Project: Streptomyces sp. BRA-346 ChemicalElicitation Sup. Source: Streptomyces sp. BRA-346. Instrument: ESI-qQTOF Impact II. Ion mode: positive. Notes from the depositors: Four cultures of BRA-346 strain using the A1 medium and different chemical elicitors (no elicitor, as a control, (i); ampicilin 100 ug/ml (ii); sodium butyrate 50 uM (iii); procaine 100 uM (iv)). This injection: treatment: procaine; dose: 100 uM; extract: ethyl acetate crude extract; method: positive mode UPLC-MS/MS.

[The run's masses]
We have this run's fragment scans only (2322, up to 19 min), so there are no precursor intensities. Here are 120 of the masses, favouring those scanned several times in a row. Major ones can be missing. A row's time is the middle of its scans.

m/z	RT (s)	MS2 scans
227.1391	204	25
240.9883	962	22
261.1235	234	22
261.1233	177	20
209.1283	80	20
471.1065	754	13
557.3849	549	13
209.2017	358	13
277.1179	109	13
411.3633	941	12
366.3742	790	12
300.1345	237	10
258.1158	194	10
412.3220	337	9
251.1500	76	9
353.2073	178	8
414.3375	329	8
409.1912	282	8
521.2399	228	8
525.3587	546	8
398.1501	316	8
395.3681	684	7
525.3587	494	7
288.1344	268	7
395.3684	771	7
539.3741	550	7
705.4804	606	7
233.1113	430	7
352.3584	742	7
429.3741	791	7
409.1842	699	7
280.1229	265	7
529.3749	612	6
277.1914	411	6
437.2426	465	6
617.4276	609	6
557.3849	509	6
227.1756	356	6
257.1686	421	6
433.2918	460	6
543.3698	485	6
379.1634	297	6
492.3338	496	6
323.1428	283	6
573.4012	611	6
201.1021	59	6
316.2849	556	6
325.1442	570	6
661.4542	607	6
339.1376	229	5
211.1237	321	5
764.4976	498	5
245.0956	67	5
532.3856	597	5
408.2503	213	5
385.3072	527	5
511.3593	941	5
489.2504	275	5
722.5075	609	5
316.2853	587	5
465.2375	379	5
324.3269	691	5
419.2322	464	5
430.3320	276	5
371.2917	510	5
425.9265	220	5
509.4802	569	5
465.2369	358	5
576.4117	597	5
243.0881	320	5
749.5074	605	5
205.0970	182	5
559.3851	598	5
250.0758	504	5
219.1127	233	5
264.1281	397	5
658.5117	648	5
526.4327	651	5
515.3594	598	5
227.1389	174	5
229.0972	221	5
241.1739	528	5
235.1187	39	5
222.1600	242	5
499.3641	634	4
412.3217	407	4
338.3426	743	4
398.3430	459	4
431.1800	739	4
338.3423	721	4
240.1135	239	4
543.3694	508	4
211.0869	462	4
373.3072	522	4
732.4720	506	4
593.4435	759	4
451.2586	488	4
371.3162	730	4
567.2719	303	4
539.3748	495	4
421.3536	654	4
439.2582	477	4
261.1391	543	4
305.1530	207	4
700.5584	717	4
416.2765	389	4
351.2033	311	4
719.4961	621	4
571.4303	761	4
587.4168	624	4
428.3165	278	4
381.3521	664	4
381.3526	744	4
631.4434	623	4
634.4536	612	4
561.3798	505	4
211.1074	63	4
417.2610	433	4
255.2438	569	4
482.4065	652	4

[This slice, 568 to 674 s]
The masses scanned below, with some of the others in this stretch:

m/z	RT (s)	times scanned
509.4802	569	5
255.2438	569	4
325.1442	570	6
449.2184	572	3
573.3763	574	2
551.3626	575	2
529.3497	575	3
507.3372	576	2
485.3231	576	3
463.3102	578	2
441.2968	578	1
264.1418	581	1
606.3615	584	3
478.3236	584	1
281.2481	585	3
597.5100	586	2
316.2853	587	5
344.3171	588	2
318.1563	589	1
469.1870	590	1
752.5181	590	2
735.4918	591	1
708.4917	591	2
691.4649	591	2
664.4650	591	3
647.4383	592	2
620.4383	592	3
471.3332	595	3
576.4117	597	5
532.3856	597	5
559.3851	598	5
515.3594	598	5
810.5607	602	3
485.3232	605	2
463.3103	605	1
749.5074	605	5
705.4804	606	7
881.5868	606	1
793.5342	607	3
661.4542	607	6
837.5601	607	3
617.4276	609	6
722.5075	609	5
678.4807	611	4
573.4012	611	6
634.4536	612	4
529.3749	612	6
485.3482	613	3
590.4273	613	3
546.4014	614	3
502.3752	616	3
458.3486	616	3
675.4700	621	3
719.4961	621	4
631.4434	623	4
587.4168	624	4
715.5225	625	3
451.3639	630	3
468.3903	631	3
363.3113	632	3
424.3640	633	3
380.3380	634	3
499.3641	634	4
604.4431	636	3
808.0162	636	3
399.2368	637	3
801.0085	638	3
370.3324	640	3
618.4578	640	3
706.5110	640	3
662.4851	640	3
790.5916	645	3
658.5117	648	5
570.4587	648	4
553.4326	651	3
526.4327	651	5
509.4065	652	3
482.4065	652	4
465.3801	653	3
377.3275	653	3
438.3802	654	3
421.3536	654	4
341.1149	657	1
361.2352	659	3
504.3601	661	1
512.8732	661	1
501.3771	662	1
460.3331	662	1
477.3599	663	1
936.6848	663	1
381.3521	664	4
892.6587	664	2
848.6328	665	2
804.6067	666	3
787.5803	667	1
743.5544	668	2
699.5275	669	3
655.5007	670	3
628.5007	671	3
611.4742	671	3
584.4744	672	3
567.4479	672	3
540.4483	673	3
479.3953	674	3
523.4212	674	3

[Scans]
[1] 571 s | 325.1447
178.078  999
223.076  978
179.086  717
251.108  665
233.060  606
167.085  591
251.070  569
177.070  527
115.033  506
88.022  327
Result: Ion C20H21O4+, likely [M+H]+ of C20H20O4; structure open. A better scan would help confirm this. Estimated probability 0.87.
Peak assignments:
178.078 C14H10+•
179.086 C14H11+
223.076 C15H11O2+
251.108 C17H15O2+ (loss of C3H6O2)

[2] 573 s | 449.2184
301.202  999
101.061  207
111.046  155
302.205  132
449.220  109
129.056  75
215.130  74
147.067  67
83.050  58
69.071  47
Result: Tentative composition C24H33O8+. The call may need more than this one scan. Estimated probability 0.53.
Peak assignments:
69.071 C5H9+
83.050 C5H7O+
101.061 C5H9O2+
129.056 C6H9O3+
147.067 C6H11O4+
215.130 C11H19O4+
301.202 C16H29O5+
449.220 C24H33O8+ precursor

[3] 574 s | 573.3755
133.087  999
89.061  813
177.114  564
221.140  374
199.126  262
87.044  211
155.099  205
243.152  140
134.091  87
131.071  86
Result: Low-mass fragments fit 131.071 C6H11O3+, 89.061 C4H9O2+, 87.044 C4H7O2+. Commonly read as 89.061 (polyethylene glycol unit), though other structures fit. Formula: undetermined. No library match.

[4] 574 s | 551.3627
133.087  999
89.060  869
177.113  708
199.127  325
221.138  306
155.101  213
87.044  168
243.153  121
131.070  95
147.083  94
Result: Low-mass fragments fit 133.087 C6H13O3+, 89.060 C4H9O2+, 87.044 C4H7O2+. Commonly read as 133.087 (polyethylene glycol unit), 89.060 (polyethylene glycol unit), though other structures fit. Formula: undetermined. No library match.

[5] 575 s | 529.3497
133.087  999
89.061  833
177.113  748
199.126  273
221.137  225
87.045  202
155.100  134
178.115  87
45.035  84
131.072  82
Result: Low-mass fragments fit 133.087 C6H13O3+, 89.061 C4H9O2+, 87.045 C4H7O2+. Commonly read as 133.087 (polyethylene glycol unit), 89.061 (polyethylene glycol unit), though other structures fit. Formula: undetermined. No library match.

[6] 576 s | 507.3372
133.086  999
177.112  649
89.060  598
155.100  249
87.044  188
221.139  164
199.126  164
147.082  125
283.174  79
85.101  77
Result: Low-mass fragments fit 133.086 C6H13O3+, 89.060 C4H9O2+, 87.044 C4H7O2+, 85.101 C6H13+. Commonly read as 133.086 (polyethylene glycol unit), 89.060 (polyethylene glycol unit), though other structures fit. Formula: undetermined. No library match.

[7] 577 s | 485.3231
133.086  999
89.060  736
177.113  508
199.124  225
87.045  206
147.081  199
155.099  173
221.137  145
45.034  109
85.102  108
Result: Low-mass fragments fit 133.086 C6H13O3+, 89.060 C4H9O2+, 87.045 C4H7O2+, 85.102 C6H13+, 45.034 C2H5O+. Commonly read as 133.086 (polyethylene glycol unit), 89.060 (polyethylene glycol unit), though other structures fit. Ranked ion formulas (unconfirmed): C25H45N2O7+ 0.47. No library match.

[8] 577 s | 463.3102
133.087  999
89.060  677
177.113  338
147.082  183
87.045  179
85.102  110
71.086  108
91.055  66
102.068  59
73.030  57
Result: Low-mass fragments fit 133.087 C6H13O3+, 91.055 C7H7+, 89.060 C4H9O2+, 85.102 C6H13+, 71.086 C5H11+. Commonly read as 133.087 (polyethylene glycol unit), 89.060 (polyethylene glycol unit), though other structures fit. Formula: undetermined. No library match.

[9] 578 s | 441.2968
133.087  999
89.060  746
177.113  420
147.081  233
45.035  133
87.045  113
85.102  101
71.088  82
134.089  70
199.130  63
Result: Ranked ion formulas (unconfirmed): C23H41N2O6+ 0.63. The first would be C23H40N2O6 as [M+H]+. Under C23H41N2O6+: fragment formulas: 147.081 C10H11O+, 87.045 C4H7O2+, 85.102 C6H13+, 45.035 C2H5O+. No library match.

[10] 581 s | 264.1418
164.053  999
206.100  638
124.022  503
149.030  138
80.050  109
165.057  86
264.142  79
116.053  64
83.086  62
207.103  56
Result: Tentative composition C15H22NOS+. Estimated probability 0.51.
Peak assignments:
80.050 C5H6N+
83.086 C6H11+
116.053 C5H10NS+
124.022 C6H6NS+
149.030 C8H7NS+•
164.053 C9H10NS+
206.100 C12H16NS+ (loss of C3H6O)
264.142 C15H22NOS+ precursor

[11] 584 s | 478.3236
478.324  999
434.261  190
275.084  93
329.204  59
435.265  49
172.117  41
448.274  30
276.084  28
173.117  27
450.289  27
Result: Tentative composition C33H40N3+. A better scan would help confirm this.

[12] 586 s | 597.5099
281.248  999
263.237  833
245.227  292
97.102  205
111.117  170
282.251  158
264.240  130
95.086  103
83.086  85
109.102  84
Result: Ion formula C36H69O6+; adduct and structure open.

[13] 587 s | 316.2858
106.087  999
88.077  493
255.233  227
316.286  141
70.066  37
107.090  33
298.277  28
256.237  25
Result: Ion C18H38NO3+, likely [M+H]+ of C18H37NO3; structure open. Estimated probability 1.00. Class: Fatty Acyls.
Peak assignments:
88.077 C4H10NO+
106.087 C4H12NO2+
255.233 C16H31O2+ (loss of C2H7NO)
316.286 C18H38NO3+ precursor

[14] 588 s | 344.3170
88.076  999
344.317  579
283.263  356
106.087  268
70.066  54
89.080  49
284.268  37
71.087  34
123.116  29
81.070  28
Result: Low-mass fragments fit 106.087 C4H12NO2+, 88.076 C4H10NO+, 70.066 C4H8N+. Formula: undetermined. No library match.

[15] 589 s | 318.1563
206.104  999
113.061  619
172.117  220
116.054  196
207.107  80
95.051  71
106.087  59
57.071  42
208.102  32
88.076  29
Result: Ranked ion formulas (unconfirmed): C15H28NO2S2+ 0.87. The first would be C15H27NO2S2 as [M+H]+. Under C15H28NO2S2+: fragments: 206.104 C9H20NS2+, 172.117 C9H18NS+, 116.054 C5H10NS+, 113.061 C6H9O2+, 106.087 C4H12NO2+, 95.051 C6H7O+, 57.071 C4H9+. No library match.

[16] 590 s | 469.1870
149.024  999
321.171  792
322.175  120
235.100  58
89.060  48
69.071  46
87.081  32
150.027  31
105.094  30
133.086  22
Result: Tentative composition C26H29O8+. Estimated probability 0.66.
Peak assignments:
69.071 C5H9+
89.060 C4H9O2+
149.024 C8H5O3+
321.171 C18H25O5+
Chance of each structure for C26H28O8 [M+H]+:
CC1(C)COC(=O)c2ccccc2C(=O)OCC(C)(C)COC(=O)c2ccccc2C(=O)OC1, p=0.45
CC1(C)COC(=O)c2cccc(c2)C(=O)OCC(C)(C)COC(=O)c2cccc(c2)C(=O)OC1, p=0.05
not listed, p=0.50

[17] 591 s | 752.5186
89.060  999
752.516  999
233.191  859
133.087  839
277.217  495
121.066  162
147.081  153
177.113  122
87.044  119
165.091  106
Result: [M+NH4]+ of C38H70O13, probably CC(C)(C)CC(C)(C)c1ccc(OCCOCCOCCOCCOCCOCCOCCOCCOCCOCCOCCOCCO)cc1. Estimated probability 0.73.
Peak assignments:
87.044 C4H7O2+
89.060 C4H9O2+ (*CCOCCO)
121.066 C8H9O+
133.087 C6H13O3+ (*CCOCCOCCO)
147.081 C10H11O+
165.091 C10H13O2+
177.113 C8H17O4+ (*CCOCCOCCOCCO)
233.191 C16H25O+ (*CCOc1ccc(C(C)(C)CC(C)(C)C)cc1)
277.217 C18H29O2+ (*CCOCCOc1ccc(C(C)(C)CC(C)(C)C)cc1)
752.516 C38H74NO13+ precursor
Chance of each structure for C38H70O13 [M+NH4]+:
CC(C)(C)CC(C)(C)c1ccc(OCCOCCOCCOCCOCCOCCOCCOCCOCCOCCOCCOCCO)cc1, p=0.73
CCCCCCCCc1ccc(OCCOCCOCCOCCOCCOCCOCCOCCOCCOCCOCCOCCO)cc1, p=0.04
not listed, p=0.23

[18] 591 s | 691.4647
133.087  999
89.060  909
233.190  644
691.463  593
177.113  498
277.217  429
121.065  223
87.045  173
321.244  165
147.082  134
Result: Ion C36H67O12+, likely [M+H]+ of C36H66O12; structure open. Estimated probability 0.90.
Peak assignments:
87.045 C4H7O2+
89.060 C4H9O2+
121.065 C8H9O+
133.087 C6H13O3+
147.082 C10H11O+
177.113 C8H17O4+
277.217 C18H29O2+
321.244 C20H33O3+
691.463 C36H67O12+ precursor

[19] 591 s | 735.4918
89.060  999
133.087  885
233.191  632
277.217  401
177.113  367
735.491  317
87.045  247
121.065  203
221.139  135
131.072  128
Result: Elutes with scan 17, and the two masses fit one molecule, C38H70O13, as [M+NH4]+ there and [M+H]+ here. From this scan alone: Tentatively CCCCCCCCc1ccc(OCCOCCOCCOCCOCCOCCOCCOCCOCCOCCOCCOCCO)cc1 or a related isomer (C38H70O13, [M+H]+). Estimated probability 0.51.
Peak assignments:
87.045 C4H7O2+
89.060 C4H9O2+
121.065 C8H9O+
131.072 C6H11O3+
133.087 C6H13O3+
177.113 C8H17O4+
221.139 C10H21O5+
233.191 C16H25O+
277.217 C18H29O2+
735.491 C38H71O13+ precursor

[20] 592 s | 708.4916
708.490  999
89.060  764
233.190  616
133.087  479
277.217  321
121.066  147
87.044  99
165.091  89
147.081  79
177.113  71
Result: Appears at about the same time as scan 18, and together they fit one molecule, C36H66O12, as [M+H]+ there and [M+NH4]+ here. Tentatively Octoxynol-11, CC(C)(C)CC(C)(C)c1ccc(OCCOCCOCCOCCOCCOCCOCCOCCOCCOCCOCCO)cc1 (C36H66O12, [M+NH4]+). Estimated probability 0.57.
Peak assignments:
87.044 C4H7O2+
89.060 C4H9O2+
121.066 C8H9O+
133.087 C6H13O3+
147.081 C10H11O+
165.091 C10H13O2+
177.113 C8H17O4+
277.217 C18H29O2+
708.490 C36H70NO12+ precursor
Chance of each structure for C36H66O12 [M+NH4]+:
Octoxynol-11, CC(C)(C)CC(C)(C)c1ccc(OCCOCCOCCOCCOCCOCCOCCOCCOCCOCCOCCO)cc1, p=0.57
CCCCCCCCc1ccc(OCCOCCOCCOCCOCCOCCOCCOCCOCCOCCOCCO)cc1, p=0.08
not listed, p=0.35

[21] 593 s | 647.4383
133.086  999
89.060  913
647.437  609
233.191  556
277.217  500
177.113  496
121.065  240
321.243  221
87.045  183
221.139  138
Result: Ion C34H63O11+, likely [M+H]+ of C34H62O11; structure open. Estimated probability 0.89.
Peak assignments:
87.045 C4H7O2+
89.060 C4H9O2+
121.065 C8H9O+
133.086 C6H13O3+
177.113 C8H17O4+
221.139 C10H21O5+
233.191 C16H25O+
277.217 C18H29O2+
321.243 C20H33O3+
647.437 C34H63O11+ precursor
Chance of each structure for C34H62O11 [M+H]+:
Oxtoxynol-10, CC(C)(C)CC(C)(C)c1ccc(OCCOCCOCCOCCOCCOCCOCCOCCOCCOCCO)cc1, p=0.46
not listed, p=0.54

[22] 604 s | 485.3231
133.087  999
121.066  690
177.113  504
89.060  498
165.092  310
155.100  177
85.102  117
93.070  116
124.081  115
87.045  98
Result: Low-mass fragments fit 133.087 C6H13O3+, 121.066 C8H9O+, 93.070 C7H9+, 89.060 C4H9O2+, 87.045 C4H7O2+, 85.102 C6H13+. Commonly read as 133.087 (polyethylene glycol unit), 89.060 (polyethylene glycol unit), though other structures fit. Ranked ion formulas (unconfirmed): C25H45N2O7+ 0.38. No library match.

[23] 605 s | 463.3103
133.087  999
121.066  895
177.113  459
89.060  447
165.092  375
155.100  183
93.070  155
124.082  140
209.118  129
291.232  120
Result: Low-mass fragments fit 133.087 C6H13O3+, 121.066 C8H9O+, 93.070 C7H9+, 89.060 C4H9O2+. Commonly read as 133.087 (polyethylene glycol unit), 89.060 (polyethylene glycol unit), though other structures fit. Formula: undetermined. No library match.

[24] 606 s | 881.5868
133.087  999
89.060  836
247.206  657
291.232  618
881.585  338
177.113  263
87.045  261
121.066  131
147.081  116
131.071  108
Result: Tentatively CCCCCCCCCc1ccc(OCCOCCOCCOCCOCCOCCOCCOCCOCCOCCOCCOCCOCCOCCOCCO)cc1 or a related isomer (C45H84O16, [M+H]+). Estimated probability 0.51.
Peak assignments:
87.045 C4H7O2+
89.060 C4H9O2+
121.066 C8H9O+
131.071 C6H11O3+
133.087 C6H13O3+
147.081 C10H11O+
177.113 C8H17O4+
247.206 C17H27O+
291.232 C19H31O2+
881.585 C45H85O16+ precursor
Chance of each structure for C45H84O16 [M+H]+:
CCCCCCCCCc1ccc(OCCOCCOCCOCCOCCOCCOCCOCCOCCOCCOCCOCCOCCOCCOCCO)cc1, p=0.41
CCC(C)CCC(CC)c1ccc(OCCOCCOCCOCCOCCOCCOCCOCCOCCOCCOCCOCCOCCOCCOCCO)cc1, p=0.04
not listed, p=0.55

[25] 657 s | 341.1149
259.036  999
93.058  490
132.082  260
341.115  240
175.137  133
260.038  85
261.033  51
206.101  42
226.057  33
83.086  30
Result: Ion C19H21N2S2+, likely [M+H]+ of C19H20N2S2; structure open.

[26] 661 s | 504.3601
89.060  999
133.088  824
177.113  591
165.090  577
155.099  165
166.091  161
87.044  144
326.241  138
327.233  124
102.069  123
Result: Low-mass fragments fit 89.060 C4H9O2+, 87.044 C4H7O2+. Commonly read as 89.060 (polyethylene glycol unit), though other structures fit. Formula: undetermined. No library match.

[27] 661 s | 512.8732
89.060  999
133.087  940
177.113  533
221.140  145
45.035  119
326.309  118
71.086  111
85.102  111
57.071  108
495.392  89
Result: Low-mass fragments fit 133.087 C6H13O3+, 89.060 C4H9O2+, 71.086 C5H11+. Commonly read as 133.087 (polyethylene glycol unit), 89.060 (polyethylene glycol unit), though other structures fit. Formula: undetermined. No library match.

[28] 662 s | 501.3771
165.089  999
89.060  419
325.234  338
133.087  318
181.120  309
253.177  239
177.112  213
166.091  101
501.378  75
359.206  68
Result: Low-mass fragments fit 133.087 C6H13O3+, 89.060 C4H9O2+. Commonly read as 133.087 (polyethylene glycol unit), 89.060 (polyethylene glycol unit), though other structures fit. Formula: undetermined. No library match.

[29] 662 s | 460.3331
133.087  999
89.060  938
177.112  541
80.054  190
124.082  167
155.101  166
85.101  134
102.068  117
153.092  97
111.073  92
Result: Low-mass fragments fit 133.087 C6H13O3+, 89.060 C4H9O2+. Commonly read as 133.087 (polyethylene glycol unit), 89.060 (polyethylene glycol unit), though other structures fit. Formula: undetermined. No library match.

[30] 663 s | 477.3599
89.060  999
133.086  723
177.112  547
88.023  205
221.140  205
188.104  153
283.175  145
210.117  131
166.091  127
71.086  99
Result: Low-mass fragments fit 89.060 C4H9O2+, 71.086 C5H11+. Commonly read as 89.060 (polyethylene glycol unit), though other structures fit. Formula: undetermined. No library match.

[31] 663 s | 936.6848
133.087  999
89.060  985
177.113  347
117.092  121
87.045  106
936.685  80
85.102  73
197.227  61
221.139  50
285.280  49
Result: Tentatively CCCCCCCCCCCCCCOCCOCCOCCOCCOCCOCCOCCOCCOCCOCCOCCOCCOCCOCCOCCOCCO or a related isomer (C46H94O17, [M+NH4]+). Estimated probability 0.52. Class: Organooxygen compounds.
Peak assignments:
85.102 C6H13+
87.045 C4H7O2+
89.060 C4H9O2+
117.092 C6H13O2+
133.087 C6H13O3+
177.113 C8H17O4+
197.227 C14H29+
221.139 C10H21O5+
285.280 C18H37O2+
936.685 C46H98NO17+ precursor
Chance of each structure for C46H94O17 [M+NH4]+:
CCCCCCCCCCCCCCOCCOCCOCCOCCOCCOCCOCCOCCOCCOCCOCCOCCOCCOCCOCCOCCO, p=0.41
not listed, p=0.59

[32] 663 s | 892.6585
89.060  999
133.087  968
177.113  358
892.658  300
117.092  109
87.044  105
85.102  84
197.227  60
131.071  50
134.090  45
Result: Tentatively CCCCCCCCCCCCCCOCCOCCOCCOCCOCCOCCOCCOCCOCCOCCOCCOCCOCCOCCOCCO or a related isomer (C44H90O16, [M+NH4]+). Estimated probability 0.52.
Peak assignments:
85.102 C6H13+
87.044 C4H7O2+
89.060 C4H9O2+
117.092 C6H13O2+
131.071 C6H11O3+
133.087 C6H13O3+
177.113 C8H17O4+
197.227 C14H29+
892.658 C44H94NO16+ precursor
Chance of each structure for C44H90O16 [M+NH4]+:
CCCCCCCCCCCCCCOCCOCCOCCOCCOCCOCCOCCOCCOCCOCCOCCOCCOCCOCCOCCO, p=0.33
not listed, p=0.67

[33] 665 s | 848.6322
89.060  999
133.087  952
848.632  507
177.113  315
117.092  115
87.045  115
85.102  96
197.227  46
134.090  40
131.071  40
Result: Ion C42H90NO15+, likely [M+NH4]+ of C42H86O15; structure open. Estimated probability 0.78. Class: Organooxygen compounds.
Peak assignments:
85.102 C6H13+
87.045 C4H7O2+
89.060 C4H9O2+
117.092 C6H13O2+
133.087 C6H13O3+
177.113 C8H17O4+
197.227 C14H29+
848.632 C42H90NO15+ precursor
Chance of each structure for C42H86O15 [M+NH4]+:
CCCCCCCCCCCCCCOCCOCCOCCOCCOCCOCCOCCOCCOCCOCCOCCOCCOCCOCCO, p=0.47
not listed, p=0.53

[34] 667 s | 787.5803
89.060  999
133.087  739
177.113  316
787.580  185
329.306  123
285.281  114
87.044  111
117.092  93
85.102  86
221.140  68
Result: Tentative composition C40H83O14+. Estimated probability 0.81. Class: Organooxygen compounds.
Peak assignments:
85.102 C6H13+
87.044 C4H7O2+
89.060 C4H9O2+
117.092 C6H13O2+
133.087 C6H13O3+
177.113 C8H17O4+
221.140 C10H21O5+
285.281 C18H37O2+
329.306 C20H41O3+
787.580 C40H83O14+ precursor

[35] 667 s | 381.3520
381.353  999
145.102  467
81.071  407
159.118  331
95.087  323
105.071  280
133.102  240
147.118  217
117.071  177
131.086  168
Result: Ion C28H45+, likely [M+H-2H2O]+ of C28H48O2; structure open. Estimated probability 0.81. Class: Steroids and steroid derivatives.
Peak assignments:
81.071 C6H9+
95.087 C7H11+
105.071 C8H9+
117.071 C9H9+
131.086 C10H11+
133.102 C10H13+
145.102 C11H13+
147.118 C11H15+
159.118 C12H15+
381.353 C28H45+ precursor

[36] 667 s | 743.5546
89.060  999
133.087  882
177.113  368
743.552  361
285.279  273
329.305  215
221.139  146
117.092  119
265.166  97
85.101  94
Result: Ion C38H79O13+, likely [M+H]+ of C38H78O13; structure open. Estimated probability 0.81. Class: Organooxygen compounds.
Peak assignments:
85.101 C6H13+
89.060 C4H9O2+
117.092 C6H13O2+
133.087 C6H13O3+
177.113 C8H17O4+
221.139 C10H21O5+
265.166 C12H25O6+
743.552 C38H79O13+ precursor
Chance of each structure for C38H78O13 [M+H]+:
CCCCCCCCCCCCCCOCCOCCOCCOCCOCCOCCOCCOCCOCCOCCOCCOCCO, p=0.46
not listed, p=0.54

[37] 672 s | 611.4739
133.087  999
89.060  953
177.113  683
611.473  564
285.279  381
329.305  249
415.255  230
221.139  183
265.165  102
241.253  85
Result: [M+H]+ of C32H66O10; probably CCCCCCCCCCCCCCOCCOCCOCCOCCOCCOCCOCCOCCOCCO or a near isomer. Estimated probability 0.72. Class: Organooxygen compounds.
Peak assignments:
89.060 C4H9O2+
133.087 C6H13O3+
177.113 C8H17O4+
415.255 C18H39O10+
611.473 C32H67O10+ precursor

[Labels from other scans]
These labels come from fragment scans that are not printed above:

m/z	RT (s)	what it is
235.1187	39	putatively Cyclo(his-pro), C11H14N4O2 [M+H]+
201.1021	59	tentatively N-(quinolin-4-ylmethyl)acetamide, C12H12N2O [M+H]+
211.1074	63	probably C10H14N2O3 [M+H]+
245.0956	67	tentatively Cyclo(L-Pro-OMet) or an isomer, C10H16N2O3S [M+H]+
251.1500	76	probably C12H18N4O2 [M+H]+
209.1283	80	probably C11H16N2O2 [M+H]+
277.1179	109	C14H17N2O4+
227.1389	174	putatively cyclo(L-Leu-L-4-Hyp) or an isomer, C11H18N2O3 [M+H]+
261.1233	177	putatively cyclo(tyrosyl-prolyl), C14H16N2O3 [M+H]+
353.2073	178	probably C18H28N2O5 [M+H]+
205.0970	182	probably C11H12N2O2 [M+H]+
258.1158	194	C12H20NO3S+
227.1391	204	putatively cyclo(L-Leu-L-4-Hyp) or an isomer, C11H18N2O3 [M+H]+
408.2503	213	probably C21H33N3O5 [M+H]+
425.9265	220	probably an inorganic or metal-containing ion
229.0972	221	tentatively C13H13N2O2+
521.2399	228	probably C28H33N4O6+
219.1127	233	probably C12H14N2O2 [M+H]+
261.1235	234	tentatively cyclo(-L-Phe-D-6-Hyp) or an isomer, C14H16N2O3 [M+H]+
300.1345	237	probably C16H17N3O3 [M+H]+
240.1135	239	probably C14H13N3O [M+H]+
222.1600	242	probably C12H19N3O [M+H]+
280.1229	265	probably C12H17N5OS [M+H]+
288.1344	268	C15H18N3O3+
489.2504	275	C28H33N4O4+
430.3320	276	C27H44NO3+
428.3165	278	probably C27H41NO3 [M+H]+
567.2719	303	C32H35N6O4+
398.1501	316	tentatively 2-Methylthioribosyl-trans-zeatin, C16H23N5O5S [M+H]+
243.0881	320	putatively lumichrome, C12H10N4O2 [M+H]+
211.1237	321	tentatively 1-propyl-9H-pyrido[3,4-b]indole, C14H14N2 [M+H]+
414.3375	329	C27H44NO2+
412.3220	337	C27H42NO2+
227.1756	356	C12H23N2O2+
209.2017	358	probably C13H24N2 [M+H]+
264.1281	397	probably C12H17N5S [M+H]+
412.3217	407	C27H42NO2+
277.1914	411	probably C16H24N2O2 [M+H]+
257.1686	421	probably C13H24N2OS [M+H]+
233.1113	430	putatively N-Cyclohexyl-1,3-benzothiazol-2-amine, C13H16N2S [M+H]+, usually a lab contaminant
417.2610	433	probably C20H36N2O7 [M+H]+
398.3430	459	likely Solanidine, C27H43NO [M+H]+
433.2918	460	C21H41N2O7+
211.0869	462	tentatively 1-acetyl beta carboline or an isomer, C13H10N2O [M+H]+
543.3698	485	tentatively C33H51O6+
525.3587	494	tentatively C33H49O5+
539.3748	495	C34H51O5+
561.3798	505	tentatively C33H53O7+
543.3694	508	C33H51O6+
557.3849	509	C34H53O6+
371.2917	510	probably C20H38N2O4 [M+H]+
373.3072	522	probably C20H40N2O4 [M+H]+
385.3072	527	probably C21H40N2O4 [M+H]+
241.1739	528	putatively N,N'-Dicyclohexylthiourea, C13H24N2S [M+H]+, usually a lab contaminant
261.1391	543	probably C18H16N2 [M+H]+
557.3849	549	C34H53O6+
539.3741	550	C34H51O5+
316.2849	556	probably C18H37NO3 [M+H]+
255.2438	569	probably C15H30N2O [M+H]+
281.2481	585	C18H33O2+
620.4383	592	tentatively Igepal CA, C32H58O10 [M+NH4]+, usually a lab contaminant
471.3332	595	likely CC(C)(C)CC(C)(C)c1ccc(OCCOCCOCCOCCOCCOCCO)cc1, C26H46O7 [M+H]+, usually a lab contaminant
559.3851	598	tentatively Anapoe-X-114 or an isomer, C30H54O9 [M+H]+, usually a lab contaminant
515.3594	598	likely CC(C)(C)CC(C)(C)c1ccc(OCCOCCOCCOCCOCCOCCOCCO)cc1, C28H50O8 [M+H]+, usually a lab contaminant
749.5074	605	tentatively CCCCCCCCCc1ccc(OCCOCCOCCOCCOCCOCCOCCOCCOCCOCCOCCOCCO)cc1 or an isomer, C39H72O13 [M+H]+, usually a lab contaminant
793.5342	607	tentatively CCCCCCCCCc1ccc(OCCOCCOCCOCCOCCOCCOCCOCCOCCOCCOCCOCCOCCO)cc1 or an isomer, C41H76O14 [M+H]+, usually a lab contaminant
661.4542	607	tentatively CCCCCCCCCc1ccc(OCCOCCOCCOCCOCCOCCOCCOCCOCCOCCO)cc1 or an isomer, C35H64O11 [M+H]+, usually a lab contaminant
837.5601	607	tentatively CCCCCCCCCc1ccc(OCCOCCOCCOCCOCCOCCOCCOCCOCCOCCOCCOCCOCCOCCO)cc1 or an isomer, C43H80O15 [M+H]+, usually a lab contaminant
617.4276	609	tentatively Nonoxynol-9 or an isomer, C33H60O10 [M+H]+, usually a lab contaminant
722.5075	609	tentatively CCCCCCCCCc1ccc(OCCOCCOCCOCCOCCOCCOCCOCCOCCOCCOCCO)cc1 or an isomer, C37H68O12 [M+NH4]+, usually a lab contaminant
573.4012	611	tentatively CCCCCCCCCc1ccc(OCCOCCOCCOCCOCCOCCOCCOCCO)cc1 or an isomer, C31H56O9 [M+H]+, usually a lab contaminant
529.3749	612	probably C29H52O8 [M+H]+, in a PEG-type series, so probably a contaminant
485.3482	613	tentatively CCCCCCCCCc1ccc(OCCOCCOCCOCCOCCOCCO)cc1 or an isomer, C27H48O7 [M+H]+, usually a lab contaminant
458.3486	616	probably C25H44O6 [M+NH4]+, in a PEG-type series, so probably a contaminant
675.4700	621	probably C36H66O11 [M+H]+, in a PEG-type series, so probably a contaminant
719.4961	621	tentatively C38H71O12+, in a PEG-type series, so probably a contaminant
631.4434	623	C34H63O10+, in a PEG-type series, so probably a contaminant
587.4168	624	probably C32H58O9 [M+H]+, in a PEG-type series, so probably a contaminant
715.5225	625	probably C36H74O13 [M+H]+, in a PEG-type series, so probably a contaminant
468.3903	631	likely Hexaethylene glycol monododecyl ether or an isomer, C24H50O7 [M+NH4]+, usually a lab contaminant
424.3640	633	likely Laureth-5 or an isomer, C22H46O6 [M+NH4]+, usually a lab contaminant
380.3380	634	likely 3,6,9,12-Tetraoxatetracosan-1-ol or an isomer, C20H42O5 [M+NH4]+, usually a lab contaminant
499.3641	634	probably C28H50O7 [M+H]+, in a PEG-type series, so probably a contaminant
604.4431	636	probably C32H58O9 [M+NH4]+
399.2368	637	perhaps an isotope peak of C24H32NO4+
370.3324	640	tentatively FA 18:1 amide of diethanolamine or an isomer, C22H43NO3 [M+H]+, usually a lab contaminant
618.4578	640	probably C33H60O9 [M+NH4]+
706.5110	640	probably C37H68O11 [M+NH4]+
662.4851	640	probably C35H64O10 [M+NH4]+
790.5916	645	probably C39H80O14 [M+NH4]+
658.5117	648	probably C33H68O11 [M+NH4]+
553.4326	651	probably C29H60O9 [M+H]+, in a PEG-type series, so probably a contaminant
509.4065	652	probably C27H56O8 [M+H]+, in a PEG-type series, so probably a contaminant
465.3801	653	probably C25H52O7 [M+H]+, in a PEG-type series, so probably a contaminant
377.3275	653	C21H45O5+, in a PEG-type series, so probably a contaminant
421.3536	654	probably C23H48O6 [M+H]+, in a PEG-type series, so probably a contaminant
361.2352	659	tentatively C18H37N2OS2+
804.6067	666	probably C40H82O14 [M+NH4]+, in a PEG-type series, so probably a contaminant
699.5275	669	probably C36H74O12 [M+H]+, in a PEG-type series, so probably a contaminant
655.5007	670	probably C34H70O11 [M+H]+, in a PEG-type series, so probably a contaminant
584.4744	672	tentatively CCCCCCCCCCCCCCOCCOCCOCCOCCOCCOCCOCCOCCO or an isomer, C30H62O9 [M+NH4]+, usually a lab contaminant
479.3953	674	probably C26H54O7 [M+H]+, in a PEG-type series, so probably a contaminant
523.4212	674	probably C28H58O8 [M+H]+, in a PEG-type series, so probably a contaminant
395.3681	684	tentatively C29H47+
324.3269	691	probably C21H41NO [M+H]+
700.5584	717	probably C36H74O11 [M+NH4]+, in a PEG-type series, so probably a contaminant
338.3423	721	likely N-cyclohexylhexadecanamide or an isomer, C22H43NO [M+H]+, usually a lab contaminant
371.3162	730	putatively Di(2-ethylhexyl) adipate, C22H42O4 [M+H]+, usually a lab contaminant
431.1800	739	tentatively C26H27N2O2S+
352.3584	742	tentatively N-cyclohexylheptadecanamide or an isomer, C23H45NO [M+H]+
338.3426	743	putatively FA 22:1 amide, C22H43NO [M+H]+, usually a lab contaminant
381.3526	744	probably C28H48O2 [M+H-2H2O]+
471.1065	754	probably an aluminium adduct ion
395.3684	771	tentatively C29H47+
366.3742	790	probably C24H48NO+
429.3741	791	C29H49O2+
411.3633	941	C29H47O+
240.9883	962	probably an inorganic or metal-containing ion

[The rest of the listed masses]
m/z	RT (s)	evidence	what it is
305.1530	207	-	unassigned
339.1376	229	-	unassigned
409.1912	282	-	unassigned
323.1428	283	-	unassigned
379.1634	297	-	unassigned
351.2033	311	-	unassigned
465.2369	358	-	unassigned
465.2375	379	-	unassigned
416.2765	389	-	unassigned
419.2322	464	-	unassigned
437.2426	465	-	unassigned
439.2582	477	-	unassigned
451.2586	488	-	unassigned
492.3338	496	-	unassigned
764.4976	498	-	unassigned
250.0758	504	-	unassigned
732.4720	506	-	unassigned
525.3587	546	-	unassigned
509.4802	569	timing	probably [2M+H]+ of the molecule that gives 255.2438 (C15H30N2O)
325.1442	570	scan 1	probably C20H20O4 [M+H]+
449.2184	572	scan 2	tentatively C24H33O8+
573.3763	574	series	likely an ethoxylated polymer, in a series with steps of C2H4O
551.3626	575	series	likely an ethoxylated polymer, in a series with steps of C2H4O
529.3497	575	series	likely an ethoxylated polymer, in a series with steps of C2H4O
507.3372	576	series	likely an ethoxylated polymer, in a series with steps of C2H4O
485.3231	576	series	likely an ethoxylated polymer, in a series with steps of C2H4O
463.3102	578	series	likely an ethoxylated polymer, in a series with steps of C2H4O
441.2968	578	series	likely an ethoxylated polymer, in a series with steps of C2H4O
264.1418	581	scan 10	tentatively C15H22NOS+
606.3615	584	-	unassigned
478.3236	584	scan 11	tentatively C33H40N3+
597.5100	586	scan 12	probably C36H69O6+
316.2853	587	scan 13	probably C18H37NO3 [M+H]+
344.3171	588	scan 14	unassigned
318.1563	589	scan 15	unassigned
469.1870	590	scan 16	tentatively C26H29O8+
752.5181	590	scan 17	likely CC(C)(C)CC(C)(C)c1ccc(OCCOCCOCCOCCOCCOCCOCCOCCOCCOCCOCCOCCO)cc1, C38H70O13 [M+NH4]+, usually a lab contaminant
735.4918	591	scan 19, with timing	tentatively CCCCCCCCc1ccc(OCCOCCOCCOCCOCCOCCOCCOCCOCCOCCOCCOCCO)cc1 or an isomer, C38H70O13 [M+H]+, usually a lab contaminant, though it may just be [M+H]+ of the molecule that gives 752.5181 (C38H70O13), usually a lab contaminant
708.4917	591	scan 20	tentatively Octoxynol-11, C36H66O12 [M+NH4]+, usually a lab contaminant
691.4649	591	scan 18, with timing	probably [M+H]+ of the molecule that gives 708.4917 (tentatively Octoxynol-11), usually a lab contaminant
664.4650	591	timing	probably [M+NH4]+ of the molecule that gives 647.4383 (C34H62O11), in a PEG-type series, so probably a contaminant
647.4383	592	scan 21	probably C34H62O11 [M+H]+, in a PEG-type series, so probably a contaminant
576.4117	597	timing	probably [M+NH4]+ of the molecule that gives 559.3851 (tentatively Anapoe-X-114 or an isomer), usually a lab contaminant
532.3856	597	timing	probably [M+NH4]+ of the molecule that gives 515.3594 (C28H50O8), usually a lab contaminant
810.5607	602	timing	probably [M+NH4]+ of the molecule that gives 793.5342 (C41H76O14), usually a lab contaminant
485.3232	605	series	likely an ethoxylated polymer, in a series with steps of C2H4O
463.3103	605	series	likely an ethoxylated polymer, in a series with steps of C2H4O
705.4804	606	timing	probably [M+H]+ of the molecule that gives 722.5075 (C37H68O12), usually a lab contaminant
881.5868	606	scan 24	tentatively CCCCCCCCCc1ccc(OCCOCCOCCOCCOCCOCCOCCOCCOCCOCCOCCOCCOCCOCCOCCO)cc1 or an isomer, C45H84O16 [M+H]+, usually a lab contaminant
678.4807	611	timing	probably [M+NH4]+ of the molecule that gives 661.4542 (C35H64O11), usually a lab contaminant
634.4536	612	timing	probably [M+NH4]+ of the molecule that gives 617.4276 (tentatively Nonoxynol-9 or an isomer), usually a lab contaminant
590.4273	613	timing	probably [M+NH4]+ of the molecule that gives 573.4012 (tentatively CCCCCCCCCc1ccc(OCCOCCOCCOCCOCCOCCOCCOCCO)cc1 or an isomer), usually a lab contaminant
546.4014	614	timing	probably [M+NH4]+ of the molecule that gives 529.3749 (C29H52O8), in a PEG-type series, so probably a contaminant
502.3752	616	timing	probably [M+NH4]+ of the molecule that gives 485.3482 (tentatively CCCCCCCCCc1ccc(OCCOCCOCCOCCOCCOCCO)cc1 or an isomer), usually a lab contaminant
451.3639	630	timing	probably [M+H]+ of the molecule that gives 468.3903 (likely Hexaethylene glycol monododecyl ether or an isomer), usually a lab contaminant
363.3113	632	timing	probably [M+H]+ of the molecule that gives 380.3380 (likely 3,6,9,12-Tetraoxatetracosan-1-ol or an isomer), usually a lab contaminant
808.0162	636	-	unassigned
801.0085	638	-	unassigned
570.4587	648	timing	probably [M+NH4]+ of the molecule that gives 553.4326 (C29H60O9), in a PEG-type series, so probably a contaminant
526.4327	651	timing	probably [M+NH4]+ of the molecule that gives 509.4065 (C27H56O8), in a PEG-type series, so probably a contaminant
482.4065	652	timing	probably [M+NH4]+ of the molecule that gives 465.3801 (C25H52O7), in a PEG-type series, so probably a contaminant
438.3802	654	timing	probably [M+NH4]+ of the molecule that gives 421.3536 (C23H48O6), in a PEG-type series, so probably a contaminant
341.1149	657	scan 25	probably C19H20N2S2 [M+H]+
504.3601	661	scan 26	unassigned
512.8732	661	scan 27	unassigned
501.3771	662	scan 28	unassigned
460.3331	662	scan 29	unassigned
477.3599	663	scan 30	unassigned
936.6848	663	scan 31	tentatively CCCCCCCCCCCCCCOCCOCCOCCOCCOCCOCCOCCOCCOCCOCCOCCOCCOCCOCCOCCOCCO or an isomer, C46H94O17 [M+NH4]+, usually a lab contaminant
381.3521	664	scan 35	probably C28H48O2 [M+H-2H2O]+
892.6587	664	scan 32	tentatively CCCCCCCCCCCCCCOCCOCCOCCOCCOCCOCCOCCOCCOCCOCCOCCOCCOCCOCCOCCO or an isomer, C44H90O16 [M+NH4]+, usually a lab contaminant
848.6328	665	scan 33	probably C42H86O15 [M+NH4]+, in a PEG-type series, so probably a contaminant
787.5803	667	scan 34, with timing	probably [M+H]+ of the molecule that gives 804.6067 (C40H82O14), in a PEG-type series, so probably a contaminant
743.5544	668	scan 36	probably C38H78O13 [M+H]+, in a PEG-type series, so probably a contaminant
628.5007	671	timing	probably [M+NH4]+ of the molecule that gives 611.4742 (likely CCCCCCCCCCCCCCOCCOCCOCCOCCOCCOCCOCCOCCOCCO or an isomer), usually a lab contaminant
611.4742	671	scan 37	likely CCCCCCCCCCCCCCOCCOCCOCCOCCOCCOCCOCCOCCOCCO or an isomer, C32H66O10 [M+H]+, usually a lab contaminant
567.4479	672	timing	probably [M+H]+ of the molecule that gives 584.4744 (tentatively CCCCCCCCCCCCCCOCCOCCOCCOCCOCCOCCOCCOCCO or an isomer), usually a lab contaminant
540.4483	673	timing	probably [M+NH4]+ of the molecule that gives 523.4212 (C28H58O8), in a PEG-type series, so probably a contaminant
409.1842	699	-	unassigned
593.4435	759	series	likely an ethoxylated polymer, in a series with steps of C2H4O
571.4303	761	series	likely an ethoxylated polymer, in a series with steps of C2H4O
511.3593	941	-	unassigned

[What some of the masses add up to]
- At 569 s, 2 masses probably come from one molecule, C15H30N2O: 255.2438 [M+H]+ and 509.4802 [2M+H]+.
- At 591 s, 2 masses probably come from one molecule, tentatively Octoxynol-11 (C36H66O12), usually a lab contaminant: 708.4917 [M+NH4]+ and 691.4649 [M+H]+.
- At 592 s, 2 masses probably come from one molecule, C34H62O11, in a PEG-type series, so probably a contaminant: 647.4383 [M+H]+ and 664.4650 [M+NH4]+.
- At 598 s, 2 masses probably come from one molecule, tentatively Anapoe-X-114 or an isomer (C30H54O9), usually a lab contaminant: 559.3851 [M+H]+ and 576.4117 [M+NH4]+.
- At 598 s, 2 masses probably come from one molecule, likely CC(C)(C)CC(C)(C)c1ccc(OCCOCCOCCOCCOCCOCCOCCO)cc1 (C28H50O8), usually a lab contaminant: 515.3594 [M+H]+ and 532.3856 [M+NH4]+.
- At 607 s, 2 masses probably come from one molecule, tentatively CCCCCCCCCc1ccc(OCCOCCOCCOCCOCCOCCOCCOCCOCCOCCOCCOCCOCCO)cc1 or an isomer (C41H76O14), usually a lab contaminant: 793.5342 [M+H]+ and 810.5607 [M+NH4]+.
- At 607 s, 2 masses probably come from one molecule, tentatively CCCCCCCCCc1ccc(OCCOCCOCCOCCOCCOCCOCCOCCOCCOCCO)cc1 or an isomer (C35H64O11), usually a lab contaminant: 661.4542 [M+H]+ and 678.4807 [M+NH4]+.
- At 609 s, 2 masses probably come from one molecule, tentatively Nonoxynol-9 or an isomer (C33H60O10), usually a lab contaminant: 617.4276 [M+H]+ and 634.4536 [M+NH4]+.
- At 609 s, 2 masses probably come from one molecule, tentatively CCCCCCCCCc1ccc(OCCOCCOCCOCCOCCOCCOCCOCCOCCOCCOCCO)cc1 or an isomer (C37H68O12), usually a lab contaminant: 722.5075 [M+NH4]+ and 705.4804 [M+H]+.
- At 611 s, 2 masses probably come from one molecule, tentatively CCCCCCCCCc1ccc(OCCOCCOCCOCCOCCOCCOCCOCCO)cc1 or an isomer (C31H56O9), usually a lab contaminant: 573.4012 [M+H]+ and 590.4273 [M+NH4]+.
- At 612 s, 2 masses probably come from one molecule, C29H52O8, in a PEG-type series, so probably a contaminant: 529.3749 [M+H]+ and 546.4014 [M+NH4]+.
- At 613 s, 2 masses probably come from one molecule, tentatively CCCCCCCCCc1ccc(OCCOCCOCCOCCOCCOCCO)cc1 or an isomer (C27H48O7), usually a lab contaminant: 485.3482 [M+H]+ and 502.3752 [M+NH4]+.
- At 631 s, 2 masses probably come from one molecule, likely Hexaethylene glycol monododecyl ether or an isomer (C24H50O7), usually a lab contaminant: 468.3903 [M+NH4]+ and 451.3639 [M+H]+.
- At 634 s, 2 masses probably come from one molecule, likely 3,6,9,12-Tetraoxatetracosan-1-ol or an isomer (C20H42O5), usually a lab contaminant: 380.3380 [M+NH4]+ and 363.3113 [M+H]+.
- At 651 s, 2 masses probably come from one molecule, C29H60O9, in a PEG-type series, so probably a contaminant: 553.4326 [M+H]+ and 570.4587 [M+NH4]+.
- At 652 s, 2 masses probably come from one molecule, C27H56O8, in a PEG-type series, so probably a contaminant: 509.4065 [M+H]+ and 526.4327 [M+NH4]+.
- At 653 s, 2 masses probably come from one molecule, C25H52O7, in a PEG-type series, so probably a contaminant: 465.3801 [M+H]+ and 482.4065 [M+NH4]+.
- At 654 s, 2 masses probably come from one molecule, C23H48O6, in a PEG-type series, so probably a contaminant: 421.3536 [M+H]+ and 438.3802 [M+NH4]+.
- At 666 s, 2 masses probably come from one molecule, C40H82O14, in a PEG-type series, so probably a contaminant: 804.6067 [M+NH4]+ and 787.5803 [M+H]+.
- At 671 s, 2 masses probably come from one molecule, likely CCCCCCCCCCCCCCOCCOCCOCCOCCOCCOCCOCCOCCOCCO or an isomer (C32H66O10), usually a lab contaminant: 611.4742 [M+H]+ and 628.5007 [M+NH4]+.
- At 672 s, 2 masses probably come from one molecule, tentatively CCCCCCCCCCCCCCOCCOCCOCCOCCOCCOCCOCCOCCO or an isomer (C30H62O9), usually a lab contaminant: 584.4744 [M+NH4]+ and 567.4479 [M+H]+.
- At 674 s, 2 masses probably come from one molecule, C28H58O8, in a PEG-type series, so probably a contaminant: 523.4212 [M+H]+ and 540.4483 [M+NH4]+.